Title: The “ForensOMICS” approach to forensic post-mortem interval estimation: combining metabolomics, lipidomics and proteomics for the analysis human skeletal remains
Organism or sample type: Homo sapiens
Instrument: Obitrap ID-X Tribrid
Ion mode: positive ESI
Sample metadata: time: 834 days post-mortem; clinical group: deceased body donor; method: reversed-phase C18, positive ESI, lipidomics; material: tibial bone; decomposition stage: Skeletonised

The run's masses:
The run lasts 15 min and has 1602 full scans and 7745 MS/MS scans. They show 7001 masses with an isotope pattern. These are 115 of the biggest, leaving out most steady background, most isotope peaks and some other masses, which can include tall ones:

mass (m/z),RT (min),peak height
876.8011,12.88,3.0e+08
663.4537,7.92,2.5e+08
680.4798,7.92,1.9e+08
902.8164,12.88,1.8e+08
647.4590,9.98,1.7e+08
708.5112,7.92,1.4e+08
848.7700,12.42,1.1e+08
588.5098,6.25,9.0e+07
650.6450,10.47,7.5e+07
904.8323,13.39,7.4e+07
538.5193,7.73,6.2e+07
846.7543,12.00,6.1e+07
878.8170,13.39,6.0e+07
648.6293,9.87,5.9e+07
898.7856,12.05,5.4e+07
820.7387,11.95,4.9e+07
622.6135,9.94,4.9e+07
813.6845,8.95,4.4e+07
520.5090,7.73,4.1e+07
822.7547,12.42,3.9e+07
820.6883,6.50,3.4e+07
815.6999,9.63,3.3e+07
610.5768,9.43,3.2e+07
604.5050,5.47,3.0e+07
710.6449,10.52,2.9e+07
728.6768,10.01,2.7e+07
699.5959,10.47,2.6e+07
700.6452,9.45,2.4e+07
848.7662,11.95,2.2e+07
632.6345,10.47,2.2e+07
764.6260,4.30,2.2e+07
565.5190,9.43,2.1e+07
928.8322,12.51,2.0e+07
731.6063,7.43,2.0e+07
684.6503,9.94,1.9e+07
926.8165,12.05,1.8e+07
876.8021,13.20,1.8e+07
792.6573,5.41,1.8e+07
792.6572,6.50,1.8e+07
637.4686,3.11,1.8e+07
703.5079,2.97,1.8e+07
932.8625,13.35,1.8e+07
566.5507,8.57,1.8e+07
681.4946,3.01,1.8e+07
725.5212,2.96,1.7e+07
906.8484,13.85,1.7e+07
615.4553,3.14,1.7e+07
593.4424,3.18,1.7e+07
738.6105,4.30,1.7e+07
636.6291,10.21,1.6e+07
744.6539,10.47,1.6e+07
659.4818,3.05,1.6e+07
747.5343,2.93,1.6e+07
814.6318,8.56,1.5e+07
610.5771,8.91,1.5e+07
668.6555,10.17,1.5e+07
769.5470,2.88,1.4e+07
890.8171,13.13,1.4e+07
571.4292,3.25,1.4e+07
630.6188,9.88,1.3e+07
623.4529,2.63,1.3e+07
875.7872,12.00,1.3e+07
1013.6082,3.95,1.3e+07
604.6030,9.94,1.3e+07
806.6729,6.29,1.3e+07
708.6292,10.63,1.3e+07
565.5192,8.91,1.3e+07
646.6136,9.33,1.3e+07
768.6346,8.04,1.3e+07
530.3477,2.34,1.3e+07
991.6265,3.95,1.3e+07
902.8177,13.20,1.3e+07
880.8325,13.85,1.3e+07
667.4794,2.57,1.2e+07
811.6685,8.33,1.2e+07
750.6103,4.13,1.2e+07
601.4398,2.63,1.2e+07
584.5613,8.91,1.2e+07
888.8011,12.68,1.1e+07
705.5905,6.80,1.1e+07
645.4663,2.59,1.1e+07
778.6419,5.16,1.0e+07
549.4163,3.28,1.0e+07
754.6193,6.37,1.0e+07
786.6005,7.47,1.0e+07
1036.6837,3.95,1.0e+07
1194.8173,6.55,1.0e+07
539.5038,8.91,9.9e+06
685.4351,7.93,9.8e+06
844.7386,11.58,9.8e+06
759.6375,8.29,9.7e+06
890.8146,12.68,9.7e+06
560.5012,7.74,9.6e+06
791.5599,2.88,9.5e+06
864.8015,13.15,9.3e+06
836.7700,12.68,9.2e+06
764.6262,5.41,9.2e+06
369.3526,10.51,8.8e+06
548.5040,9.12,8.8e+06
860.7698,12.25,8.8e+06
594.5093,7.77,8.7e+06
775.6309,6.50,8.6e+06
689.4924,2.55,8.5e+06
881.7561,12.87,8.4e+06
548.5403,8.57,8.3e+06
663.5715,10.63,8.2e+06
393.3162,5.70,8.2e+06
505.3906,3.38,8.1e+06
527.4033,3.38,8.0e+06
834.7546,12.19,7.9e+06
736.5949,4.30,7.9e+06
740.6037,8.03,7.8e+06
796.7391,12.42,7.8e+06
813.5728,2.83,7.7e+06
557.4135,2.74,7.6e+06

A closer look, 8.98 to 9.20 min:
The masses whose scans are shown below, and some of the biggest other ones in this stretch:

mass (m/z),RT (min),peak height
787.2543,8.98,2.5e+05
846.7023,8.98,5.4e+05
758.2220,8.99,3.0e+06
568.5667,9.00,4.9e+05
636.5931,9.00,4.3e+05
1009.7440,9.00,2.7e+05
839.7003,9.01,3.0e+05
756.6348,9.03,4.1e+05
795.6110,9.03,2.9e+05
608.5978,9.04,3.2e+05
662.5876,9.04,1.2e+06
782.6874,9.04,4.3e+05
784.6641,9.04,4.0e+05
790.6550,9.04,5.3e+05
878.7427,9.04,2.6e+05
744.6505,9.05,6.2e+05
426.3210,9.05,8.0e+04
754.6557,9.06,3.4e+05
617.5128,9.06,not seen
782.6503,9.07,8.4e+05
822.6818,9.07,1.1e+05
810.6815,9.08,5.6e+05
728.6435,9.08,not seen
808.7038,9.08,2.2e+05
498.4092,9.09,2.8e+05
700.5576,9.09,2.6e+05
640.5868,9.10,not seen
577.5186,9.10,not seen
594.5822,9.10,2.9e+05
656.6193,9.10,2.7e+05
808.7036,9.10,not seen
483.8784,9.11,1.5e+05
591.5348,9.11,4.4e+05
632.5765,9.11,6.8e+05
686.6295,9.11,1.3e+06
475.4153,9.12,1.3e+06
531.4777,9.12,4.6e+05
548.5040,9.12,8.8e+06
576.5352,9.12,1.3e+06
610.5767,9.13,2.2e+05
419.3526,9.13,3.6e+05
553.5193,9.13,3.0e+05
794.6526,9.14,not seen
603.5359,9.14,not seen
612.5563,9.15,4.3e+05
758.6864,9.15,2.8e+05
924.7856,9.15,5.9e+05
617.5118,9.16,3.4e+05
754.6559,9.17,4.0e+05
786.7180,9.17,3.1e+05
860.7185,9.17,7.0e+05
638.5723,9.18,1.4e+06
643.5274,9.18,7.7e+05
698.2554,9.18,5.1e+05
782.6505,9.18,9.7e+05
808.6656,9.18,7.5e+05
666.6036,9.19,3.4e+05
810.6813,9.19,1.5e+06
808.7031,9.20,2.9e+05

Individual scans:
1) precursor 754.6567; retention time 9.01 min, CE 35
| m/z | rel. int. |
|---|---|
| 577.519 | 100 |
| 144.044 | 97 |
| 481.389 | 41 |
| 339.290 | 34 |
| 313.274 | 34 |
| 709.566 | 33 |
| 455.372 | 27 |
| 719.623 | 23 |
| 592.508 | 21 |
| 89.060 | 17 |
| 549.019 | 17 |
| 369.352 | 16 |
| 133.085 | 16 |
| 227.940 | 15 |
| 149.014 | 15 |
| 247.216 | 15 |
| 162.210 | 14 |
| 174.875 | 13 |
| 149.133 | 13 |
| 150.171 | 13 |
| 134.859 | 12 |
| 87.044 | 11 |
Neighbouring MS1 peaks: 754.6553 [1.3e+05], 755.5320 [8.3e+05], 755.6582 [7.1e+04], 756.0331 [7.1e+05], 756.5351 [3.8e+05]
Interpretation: Ion formula C45H88NO7+; adduct and structure open. Estimated probability 0.97. Likely class: Glycerolipids. A better scan would help confirm this.
Fragment ions:
m/z 87.044 C4H7O2+
m/z 149.133 C11H17+
m/z 313.274 C19H37O3+
m/z 339.290 C21H39O3+
m/z 369.352 C27H45+
m/z 455.372 C27H51O5+
m/z 481.389 C29H53O5+
m/z 577.519 C37H69O4+ loss of C8H19NO3

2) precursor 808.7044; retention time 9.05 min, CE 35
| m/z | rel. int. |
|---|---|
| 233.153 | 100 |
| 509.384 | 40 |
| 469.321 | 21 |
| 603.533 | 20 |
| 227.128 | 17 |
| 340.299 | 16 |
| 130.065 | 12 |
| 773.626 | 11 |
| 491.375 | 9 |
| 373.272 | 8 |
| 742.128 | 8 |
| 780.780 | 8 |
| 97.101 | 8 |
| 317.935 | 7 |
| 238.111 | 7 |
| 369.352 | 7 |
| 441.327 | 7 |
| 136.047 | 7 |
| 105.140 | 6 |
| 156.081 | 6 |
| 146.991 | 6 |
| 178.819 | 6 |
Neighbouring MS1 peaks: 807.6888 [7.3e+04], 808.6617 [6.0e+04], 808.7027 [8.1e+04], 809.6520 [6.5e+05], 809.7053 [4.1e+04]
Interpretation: Tentative composition C49H94NO7+.
Fragment ions:
m/z 97.101 C7H13+
m/z 146.991 C4H3O6+
m/z 156.081 C11H10N+
m/z 227.128 C12H19O4+
m/z 233.153 C15H21O2+
m/z 340.299 C24H38N+
m/z 369.352 C27H45+
m/z 373.272 C24H37O3+
m/z 509.384 C30H53O6+
m/z 603.533 C39H71O4+

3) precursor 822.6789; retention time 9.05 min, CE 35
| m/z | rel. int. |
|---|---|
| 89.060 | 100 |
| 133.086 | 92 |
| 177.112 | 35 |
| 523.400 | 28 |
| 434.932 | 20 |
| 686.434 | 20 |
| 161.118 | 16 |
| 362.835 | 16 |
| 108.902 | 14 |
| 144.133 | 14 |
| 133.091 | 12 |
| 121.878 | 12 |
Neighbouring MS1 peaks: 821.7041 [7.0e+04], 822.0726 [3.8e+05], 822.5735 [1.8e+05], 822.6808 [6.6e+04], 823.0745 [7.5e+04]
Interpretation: Small ions: 89.060 C4H9O2+. The spectrum may be mixed.

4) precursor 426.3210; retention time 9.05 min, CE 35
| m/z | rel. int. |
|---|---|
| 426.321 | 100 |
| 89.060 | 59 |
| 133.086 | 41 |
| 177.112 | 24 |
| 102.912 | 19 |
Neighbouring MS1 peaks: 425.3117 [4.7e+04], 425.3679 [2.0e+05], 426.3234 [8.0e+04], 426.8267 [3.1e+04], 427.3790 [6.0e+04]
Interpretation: Tentative composition C24H44NO5+. Estimated probability 0.87.

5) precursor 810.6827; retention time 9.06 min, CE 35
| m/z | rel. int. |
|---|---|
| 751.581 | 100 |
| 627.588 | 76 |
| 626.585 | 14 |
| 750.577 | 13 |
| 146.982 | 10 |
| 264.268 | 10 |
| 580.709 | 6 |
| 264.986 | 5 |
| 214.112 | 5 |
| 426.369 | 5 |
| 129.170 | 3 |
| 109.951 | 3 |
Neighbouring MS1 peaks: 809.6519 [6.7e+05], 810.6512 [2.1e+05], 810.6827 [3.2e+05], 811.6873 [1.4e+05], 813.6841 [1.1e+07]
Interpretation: Tentative composition C48H92NO8+.

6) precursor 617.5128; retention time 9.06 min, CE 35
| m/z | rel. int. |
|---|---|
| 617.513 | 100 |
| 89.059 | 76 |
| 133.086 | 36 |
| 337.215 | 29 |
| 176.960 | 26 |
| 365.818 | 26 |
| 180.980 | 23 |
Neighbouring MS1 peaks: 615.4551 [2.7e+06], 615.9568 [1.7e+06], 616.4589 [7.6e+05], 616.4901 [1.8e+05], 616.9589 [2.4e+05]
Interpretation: Tentative composition C39H69O5+. A better scan would help confirm this. Estimated probability 0.80.
Fragment ions:
m/z 337.215 C23H29O2+
m/z 617.513 precursor

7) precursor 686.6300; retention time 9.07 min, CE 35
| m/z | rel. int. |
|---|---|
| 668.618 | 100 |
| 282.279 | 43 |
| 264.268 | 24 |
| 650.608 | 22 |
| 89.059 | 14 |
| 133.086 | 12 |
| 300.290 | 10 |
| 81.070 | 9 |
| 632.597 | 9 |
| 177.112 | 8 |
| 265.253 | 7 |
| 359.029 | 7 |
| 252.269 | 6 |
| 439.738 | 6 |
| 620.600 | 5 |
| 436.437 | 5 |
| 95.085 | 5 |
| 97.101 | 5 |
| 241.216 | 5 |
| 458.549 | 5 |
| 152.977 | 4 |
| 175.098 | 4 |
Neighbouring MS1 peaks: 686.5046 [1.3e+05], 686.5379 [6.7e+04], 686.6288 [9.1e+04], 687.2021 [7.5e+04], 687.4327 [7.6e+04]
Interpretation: Tentatively the lipid Cer 41:0;O5 (C41H83NO6, [M+H]+). Estimated probability 0.52. The spectrum may be mixed.
Fragment ions:
m/z 81.070 C6H9+
m/z 95.085 C7H11+
m/z 97.101 C7H13+
m/z 241.216 C15H29O2+
m/z 252.269 C17H34N+
m/z 264.268 C18H34N+
m/z 265.253 C18H33O+
m/z 282.279 C18H36NO+
m/z 300.290 C18H38NO2+
m/z 632.597 C41H78NO3+ loss of 3 H2O
m/z 650.608 C41H80NO4+ loss of 2 H2O
m/z 668.618 C41H82NO5+ loss of H2O

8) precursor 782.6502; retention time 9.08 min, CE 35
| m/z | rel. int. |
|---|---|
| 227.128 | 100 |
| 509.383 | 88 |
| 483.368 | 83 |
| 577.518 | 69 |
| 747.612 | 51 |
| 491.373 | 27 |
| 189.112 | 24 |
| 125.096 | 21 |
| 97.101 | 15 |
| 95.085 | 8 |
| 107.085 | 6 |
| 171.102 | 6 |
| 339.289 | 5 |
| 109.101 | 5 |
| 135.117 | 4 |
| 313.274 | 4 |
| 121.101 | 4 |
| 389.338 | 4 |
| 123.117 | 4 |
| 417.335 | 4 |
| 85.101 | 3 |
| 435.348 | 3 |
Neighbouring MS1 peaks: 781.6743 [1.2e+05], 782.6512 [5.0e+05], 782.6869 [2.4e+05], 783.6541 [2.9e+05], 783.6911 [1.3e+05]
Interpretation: Tentative composition C46H88NO8+.
Fragment ions:
m/z 95.085 C7H11+
m/z 97.101 C7H13+
m/z 107.085 C8H11+
m/z 109.101 C8H13+
m/z 125.096 C8H13O+
m/z 135.117 C10H15+
m/z 171.102 C9H15O3+
m/z 189.112 C9H17O4+
m/z 227.128 C12H19O4+
m/z 339.289 C21H39O3+
m/z 483.368 C28H51O6+
m/z 509.383 C30H53O6+
m/z 577.518 C37H69O4+
m/z 747.612 C46H83O7+ loss of H2O + NH3

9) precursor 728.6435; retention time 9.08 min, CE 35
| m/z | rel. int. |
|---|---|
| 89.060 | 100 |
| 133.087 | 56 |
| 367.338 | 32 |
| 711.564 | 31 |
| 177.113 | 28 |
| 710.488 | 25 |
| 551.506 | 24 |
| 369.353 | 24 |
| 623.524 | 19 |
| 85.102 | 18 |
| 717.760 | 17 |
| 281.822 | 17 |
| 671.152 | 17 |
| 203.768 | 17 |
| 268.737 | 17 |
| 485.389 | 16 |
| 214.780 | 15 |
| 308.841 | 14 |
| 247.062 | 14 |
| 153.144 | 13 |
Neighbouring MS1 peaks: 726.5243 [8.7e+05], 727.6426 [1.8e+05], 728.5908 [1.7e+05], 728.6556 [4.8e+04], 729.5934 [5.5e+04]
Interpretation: Tentative composition C43H86NO7+. A better scan would help confirm this.

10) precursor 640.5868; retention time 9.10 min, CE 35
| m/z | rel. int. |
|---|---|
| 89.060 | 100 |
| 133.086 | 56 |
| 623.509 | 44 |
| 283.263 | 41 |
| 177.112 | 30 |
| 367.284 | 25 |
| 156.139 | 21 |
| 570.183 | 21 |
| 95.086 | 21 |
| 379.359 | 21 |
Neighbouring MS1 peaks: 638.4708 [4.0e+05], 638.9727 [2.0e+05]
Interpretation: Ion formula C39H78NO5+; adduct and structure open. A better scan would help confirm this. Estimated probability 0.97.
Fragment ions:
m/z 95.086 C7H11+
m/z 283.263 C18H35O2+

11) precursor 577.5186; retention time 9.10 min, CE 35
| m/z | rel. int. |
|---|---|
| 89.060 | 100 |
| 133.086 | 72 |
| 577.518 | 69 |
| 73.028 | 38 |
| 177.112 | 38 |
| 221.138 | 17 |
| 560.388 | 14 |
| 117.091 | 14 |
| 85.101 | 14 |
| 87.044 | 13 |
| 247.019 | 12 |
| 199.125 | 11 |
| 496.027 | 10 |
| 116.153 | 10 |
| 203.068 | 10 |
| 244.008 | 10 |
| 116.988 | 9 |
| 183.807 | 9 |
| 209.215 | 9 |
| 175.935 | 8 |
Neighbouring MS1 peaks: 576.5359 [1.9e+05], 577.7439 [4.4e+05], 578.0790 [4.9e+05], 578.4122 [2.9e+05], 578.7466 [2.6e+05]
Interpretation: Ion formula C37H69O4+; adduct and structure open. Estimated probability 0.97. Likely class: Glycerolipids. A better scan would help confirm this.
Fragment ions:
m/z 73.028 C3H5O2+
m/z 85.101 C6H13+
m/z 87.044 C4H7O2+
m/z 117.091 C6H13O2+
m/z 577.518 precursor

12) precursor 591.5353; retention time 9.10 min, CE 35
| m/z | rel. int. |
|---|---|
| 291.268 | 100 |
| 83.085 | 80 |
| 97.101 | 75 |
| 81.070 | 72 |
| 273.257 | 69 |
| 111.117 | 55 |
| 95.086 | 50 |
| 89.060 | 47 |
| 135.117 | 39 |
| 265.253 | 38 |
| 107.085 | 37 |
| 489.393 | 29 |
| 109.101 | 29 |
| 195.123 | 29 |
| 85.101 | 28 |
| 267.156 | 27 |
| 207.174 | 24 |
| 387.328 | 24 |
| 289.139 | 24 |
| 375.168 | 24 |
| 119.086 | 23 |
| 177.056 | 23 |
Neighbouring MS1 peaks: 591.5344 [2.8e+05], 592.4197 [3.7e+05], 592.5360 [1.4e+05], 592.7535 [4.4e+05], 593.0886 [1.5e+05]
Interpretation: Tentative composition C38H71O4+.
Fragment ions:
m/z 81.070 C6H9+
m/z 83.085 C6H11+
m/z 85.101 C6H13+
m/z 95.086 C7H11+
m/z 97.101 C7H13+
m/z 107.085 C8H11+
m/z 109.101 C8H13+
m/z 111.117 C8H15+
m/z 119.086 C9H11+
m/z 135.117 C10H15+
m/z 207.174 C14H23O+
m/z 265.253 C18H33O+
m/z 273.257 C20H33+
m/z 291.268 C20H35O+

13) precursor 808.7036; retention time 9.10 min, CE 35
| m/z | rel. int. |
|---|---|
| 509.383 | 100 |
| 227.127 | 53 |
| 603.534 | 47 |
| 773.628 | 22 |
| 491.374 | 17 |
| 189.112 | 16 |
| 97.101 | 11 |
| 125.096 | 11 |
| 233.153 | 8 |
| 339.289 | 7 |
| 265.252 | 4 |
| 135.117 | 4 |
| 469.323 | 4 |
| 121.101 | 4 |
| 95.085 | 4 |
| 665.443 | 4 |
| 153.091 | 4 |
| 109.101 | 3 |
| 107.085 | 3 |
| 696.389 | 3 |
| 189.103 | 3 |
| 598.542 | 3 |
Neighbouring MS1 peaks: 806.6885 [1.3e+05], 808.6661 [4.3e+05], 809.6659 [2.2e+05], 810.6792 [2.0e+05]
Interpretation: Tentative composition C49H94NO7+.
Fragment ions:
m/z 97.101 C7H13+
m/z 125.096 C8H13O+
m/z 135.117 C10H15+
m/z 189.112 C9H17O4+
m/z 227.127 C12H19O4+
m/z 233.153 C15H21O2+
m/z 265.252 C18H33O+
m/z 339.289 C21H39O3+
m/z 509.383 C30H53O6+
m/z 603.534 C39H71O4+

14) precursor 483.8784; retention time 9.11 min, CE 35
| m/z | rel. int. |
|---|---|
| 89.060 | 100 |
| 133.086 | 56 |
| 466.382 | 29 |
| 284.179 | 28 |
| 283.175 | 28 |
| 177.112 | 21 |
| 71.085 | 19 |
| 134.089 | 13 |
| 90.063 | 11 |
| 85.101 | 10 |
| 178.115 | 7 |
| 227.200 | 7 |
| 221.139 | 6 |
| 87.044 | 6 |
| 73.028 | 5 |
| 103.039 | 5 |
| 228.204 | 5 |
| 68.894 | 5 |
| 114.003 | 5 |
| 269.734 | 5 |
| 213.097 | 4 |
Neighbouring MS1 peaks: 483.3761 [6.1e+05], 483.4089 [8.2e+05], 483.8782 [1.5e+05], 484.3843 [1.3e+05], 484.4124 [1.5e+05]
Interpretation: Small ions: 103.039 C4H7O3+, 89.060 C4H9O2+, 87.044 C4H7O2+, 85.101 C6H13+, 73.028 C3H5O2+, 71.085 C5H11+. The spectrum may be mixed.

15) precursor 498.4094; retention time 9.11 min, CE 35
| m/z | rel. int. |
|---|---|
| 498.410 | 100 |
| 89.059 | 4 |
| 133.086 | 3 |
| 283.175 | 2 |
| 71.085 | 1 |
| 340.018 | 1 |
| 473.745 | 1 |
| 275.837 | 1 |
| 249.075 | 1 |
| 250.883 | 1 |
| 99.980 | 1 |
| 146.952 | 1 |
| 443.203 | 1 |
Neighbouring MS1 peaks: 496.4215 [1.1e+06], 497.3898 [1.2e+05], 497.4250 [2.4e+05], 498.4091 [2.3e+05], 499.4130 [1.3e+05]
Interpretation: Small ions: 89.059 C4H9O2+, 71.085 C5H11+.

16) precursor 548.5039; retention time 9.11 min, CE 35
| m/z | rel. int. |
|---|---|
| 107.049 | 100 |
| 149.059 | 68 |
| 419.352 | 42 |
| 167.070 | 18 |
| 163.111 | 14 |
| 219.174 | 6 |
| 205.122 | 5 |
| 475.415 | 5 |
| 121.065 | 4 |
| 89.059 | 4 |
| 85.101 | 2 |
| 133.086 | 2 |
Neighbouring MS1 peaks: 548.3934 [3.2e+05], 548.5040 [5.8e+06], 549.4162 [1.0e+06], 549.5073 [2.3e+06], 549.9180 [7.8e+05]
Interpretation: Ion formula C35H66NO3+; adduct and structure open. Estimated probability 0.99.
Fragment ions:
m/z 107.049 C7H7O+
m/z 121.065 C8H9O+
m/z 149.059 C9H9O2+
m/z 163.111 C11H15O+
m/z 167.070 C9H11O3+
m/z 205.122 C13H17O2+
m/z 219.174 C15H23O+
m/z 419.352 C27H47O3+ loss of C8H19N
m/z 475.415 C31H55O3+ loss of C4H11N

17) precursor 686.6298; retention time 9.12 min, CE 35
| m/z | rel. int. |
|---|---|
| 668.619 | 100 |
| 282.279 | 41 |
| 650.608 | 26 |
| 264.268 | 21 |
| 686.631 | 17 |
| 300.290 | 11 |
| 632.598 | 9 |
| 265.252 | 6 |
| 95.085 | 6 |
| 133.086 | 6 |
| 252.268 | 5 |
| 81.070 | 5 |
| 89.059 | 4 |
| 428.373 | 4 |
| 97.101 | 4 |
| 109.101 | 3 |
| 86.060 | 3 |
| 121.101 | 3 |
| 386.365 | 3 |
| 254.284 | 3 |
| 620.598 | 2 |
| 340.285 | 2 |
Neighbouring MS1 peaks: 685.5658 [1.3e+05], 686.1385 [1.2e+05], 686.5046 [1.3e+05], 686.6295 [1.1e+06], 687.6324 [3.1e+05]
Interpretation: Tentatively the lipid Cer 41:0;O5 (C41H83NO6, [M+H]+). Estimated probability 0.52.
Fragment ions:
m/z 81.070 C6H9+
m/z 95.085 C7H11+
m/z 252.268 C17H34N+
m/z 264.268 C18H34N+
m/z 265.252 C18H33O+
m/z 282.279 C18H36NO+
m/z 300.290 C18H38NO2+
m/z 428.373 C25H50NO4+
m/z 632.598 C41H78NO3+ loss of 3 H2O
m/z 650.608 C41H80NO4+ loss of 2 H2O
m/z 668.619 C41H82NO5+ loss of H2O
m/z 686.631 precursor

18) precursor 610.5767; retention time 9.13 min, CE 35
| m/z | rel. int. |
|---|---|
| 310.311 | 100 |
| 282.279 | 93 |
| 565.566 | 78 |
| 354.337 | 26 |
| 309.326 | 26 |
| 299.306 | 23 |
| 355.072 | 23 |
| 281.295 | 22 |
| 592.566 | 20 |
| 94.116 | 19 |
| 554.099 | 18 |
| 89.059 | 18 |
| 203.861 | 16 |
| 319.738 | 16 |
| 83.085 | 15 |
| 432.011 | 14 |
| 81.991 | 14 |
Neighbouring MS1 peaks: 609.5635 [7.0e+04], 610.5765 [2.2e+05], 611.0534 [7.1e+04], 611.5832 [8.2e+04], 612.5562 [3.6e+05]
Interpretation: Likely the lipid Cer 38:1;O3 (C38H75NO4, [M+H]+). Estimated probability 0.86.
Fragment ions:
m/z 81.991 C3NO2+
m/z 83.085 C6H11+
m/z 282.279 C18H36NO+
m/z 310.311 C20H40NO+
m/z 354.337 C22H44NO2+
m/z 592.566 C38H74NO3+ loss of H2O

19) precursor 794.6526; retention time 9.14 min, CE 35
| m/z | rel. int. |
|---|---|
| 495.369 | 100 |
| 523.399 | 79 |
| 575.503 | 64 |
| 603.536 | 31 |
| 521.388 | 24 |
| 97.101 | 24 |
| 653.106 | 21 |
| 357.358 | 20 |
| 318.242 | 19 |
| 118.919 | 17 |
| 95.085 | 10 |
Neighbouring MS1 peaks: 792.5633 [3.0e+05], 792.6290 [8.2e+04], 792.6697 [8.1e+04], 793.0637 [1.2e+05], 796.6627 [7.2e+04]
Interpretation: C47H88NO8+; most likely C47H84O8 as [M+NH4]+. No structure assigned. Estimated probability 0.87. Likely class: Glycerolipids. A better scan would help confirm this.
Fragment ions:
m/z 95.085 C7H11+
m/z 97.101 C7H13+
m/z 318.242 C20H32NO2+
m/z 495.369 C29H51O6+
m/z 523.399 C31H55O6+
m/z 575.503 C37H67O4+
m/z 603.536 C39H71O4+ loss of C8H17NO4

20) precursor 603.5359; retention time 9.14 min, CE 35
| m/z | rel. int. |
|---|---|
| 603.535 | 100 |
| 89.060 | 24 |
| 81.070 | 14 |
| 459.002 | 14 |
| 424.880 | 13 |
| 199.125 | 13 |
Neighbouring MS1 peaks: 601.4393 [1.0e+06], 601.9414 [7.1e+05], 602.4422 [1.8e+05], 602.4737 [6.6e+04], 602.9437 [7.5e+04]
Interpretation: Ion formula C39H71O4+; adduct and structure open. A better scan would help confirm this.

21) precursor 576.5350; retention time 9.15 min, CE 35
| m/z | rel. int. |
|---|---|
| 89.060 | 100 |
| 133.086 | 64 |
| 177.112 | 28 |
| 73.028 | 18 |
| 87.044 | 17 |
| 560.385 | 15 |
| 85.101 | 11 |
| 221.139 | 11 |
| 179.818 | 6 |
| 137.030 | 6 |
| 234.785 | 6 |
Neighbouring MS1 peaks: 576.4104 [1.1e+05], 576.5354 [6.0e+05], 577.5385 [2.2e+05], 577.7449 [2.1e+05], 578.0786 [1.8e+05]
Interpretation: Small ions: 89.060 C4H9O2+, 87.044 C4H7O2+, 85.101 C6H13+, 73.028 C3H5O2+.

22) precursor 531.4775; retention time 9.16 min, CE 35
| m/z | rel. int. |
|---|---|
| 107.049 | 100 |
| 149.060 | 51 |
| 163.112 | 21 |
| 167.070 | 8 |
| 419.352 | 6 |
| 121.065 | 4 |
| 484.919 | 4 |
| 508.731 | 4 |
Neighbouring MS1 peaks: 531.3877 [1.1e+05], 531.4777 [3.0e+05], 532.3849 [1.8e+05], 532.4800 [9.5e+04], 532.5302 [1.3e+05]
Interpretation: Likely Irganox 1076, CCCCCCCCCCCCCCCCCCOC(=O)CCc1cc(C(C)(C)C)c(O)c(C(C)(C)C)c1 or a close isomer (C35H62O3, [M+H]+). Estimated probability 0.76.
Fragment ions:
m/z 107.049 C7H7O+
m/z 121.065 C8H9O+
m/z 149.060 C9H9O2+
m/z 163.112 C11H15O+
m/z 167.070 C9H11O3+
m/z 419.352 C27H47O3+ loss of C8H16

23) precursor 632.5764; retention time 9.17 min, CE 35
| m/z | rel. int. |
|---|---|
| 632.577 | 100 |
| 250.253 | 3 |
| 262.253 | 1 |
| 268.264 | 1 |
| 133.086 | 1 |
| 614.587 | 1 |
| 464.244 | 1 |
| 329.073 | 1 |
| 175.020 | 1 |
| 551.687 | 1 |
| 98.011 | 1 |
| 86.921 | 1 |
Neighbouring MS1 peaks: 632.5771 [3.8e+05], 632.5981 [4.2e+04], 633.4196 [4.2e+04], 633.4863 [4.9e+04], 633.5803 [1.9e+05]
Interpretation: Ranked ion formulas (unconfirmed): C44H74NO+, score 0.55. Under C44H74NO+: assigned product ions: 268.264 C17H34NO+, 262.253 C18H32N+, 250.253 C17H32N+.

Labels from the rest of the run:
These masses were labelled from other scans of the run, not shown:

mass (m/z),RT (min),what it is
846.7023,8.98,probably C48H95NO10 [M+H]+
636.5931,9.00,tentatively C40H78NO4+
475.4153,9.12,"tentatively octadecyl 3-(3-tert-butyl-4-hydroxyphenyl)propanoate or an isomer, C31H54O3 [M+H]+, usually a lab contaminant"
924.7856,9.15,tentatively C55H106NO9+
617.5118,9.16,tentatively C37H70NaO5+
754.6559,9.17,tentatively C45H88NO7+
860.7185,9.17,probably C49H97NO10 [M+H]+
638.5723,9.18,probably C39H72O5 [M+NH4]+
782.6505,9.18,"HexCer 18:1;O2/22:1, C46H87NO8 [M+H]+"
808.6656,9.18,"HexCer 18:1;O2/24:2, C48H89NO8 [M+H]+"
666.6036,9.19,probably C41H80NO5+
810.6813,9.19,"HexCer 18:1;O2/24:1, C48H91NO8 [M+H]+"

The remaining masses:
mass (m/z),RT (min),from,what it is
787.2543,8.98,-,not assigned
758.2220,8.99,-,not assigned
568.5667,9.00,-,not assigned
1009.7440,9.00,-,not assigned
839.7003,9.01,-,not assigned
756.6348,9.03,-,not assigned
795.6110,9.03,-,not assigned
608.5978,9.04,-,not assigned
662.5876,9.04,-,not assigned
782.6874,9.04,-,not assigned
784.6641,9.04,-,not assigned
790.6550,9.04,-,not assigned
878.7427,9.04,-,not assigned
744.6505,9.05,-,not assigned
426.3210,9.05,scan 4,tentatively C24H44NO5+
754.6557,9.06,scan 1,probably C45H88NO7+
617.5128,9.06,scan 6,"tentatively C39H69O5+ (not in the survey scan, so doubtful)"
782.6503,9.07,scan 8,tentatively C46H88NO8+
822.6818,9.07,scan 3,not assigned
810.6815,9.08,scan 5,tentatively C48H92NO8+
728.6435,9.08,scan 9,"tentatively C43H86NO7+ (not in the survey scan, so doubtful)"
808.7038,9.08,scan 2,tentatively C49H94NO7+
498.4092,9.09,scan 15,not assigned
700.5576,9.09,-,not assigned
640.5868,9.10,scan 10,"probably C39H78NO5+ (not in the survey scan, so doubtful)"
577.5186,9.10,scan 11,"probably C37H69O4+ (not in the survey scan, so doubtful)"
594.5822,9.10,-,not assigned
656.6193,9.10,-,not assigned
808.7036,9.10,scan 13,"tentatively C49H94NO7+ (not in the survey scan, so doubtful)"
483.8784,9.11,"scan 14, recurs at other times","not assigned (perhaps background, or a peak's tail)"
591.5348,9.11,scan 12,tentatively C38H71O4+
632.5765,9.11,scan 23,not assigned
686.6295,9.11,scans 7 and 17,"tentatively Cer 41:0;O5, C41H83NO6 [M+H]+ (the spectrum may be mixed)"
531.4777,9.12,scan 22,"likely Irganox 1076 or an isomer, C35H62O3 [M+H]+, usually a lab contaminant"
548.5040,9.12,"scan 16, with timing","probably [M+NH4]+ of the molecule that gives 531.4777 (likely Irganox 1076 or an isomer), usually a lab contaminant"
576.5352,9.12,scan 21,not assigned
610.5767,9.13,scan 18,"likely Cer 38:1;O3, C38H75NO4 [M+H]+"
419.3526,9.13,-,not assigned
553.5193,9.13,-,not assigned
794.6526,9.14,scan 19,"probably C47H84O8 [M+NH4]+ (not in the survey scan, so doubtful)"
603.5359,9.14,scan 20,"probably C39H71O4+ (not in the survey scan, so doubtful)"
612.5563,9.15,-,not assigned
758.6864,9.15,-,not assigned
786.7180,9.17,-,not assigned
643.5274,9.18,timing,probably [M+Na]+ of the molecule that gives 638.5723 (C39H72O5)
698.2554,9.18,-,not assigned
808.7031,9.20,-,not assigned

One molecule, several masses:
- At 9.12 min, 2 masses probably come from one molecule, likely Irganox 1076 or an isomer (C35H62O3), usually a lab contaminant: 531.4777 [M+H]+ and 548.5040 [M+NH4]+.
- At 9.18 min, 2 masses probably come from one molecule, C39H72O5: 638.5723 [M+NH4]+ and 643.5274 [M+Na]+.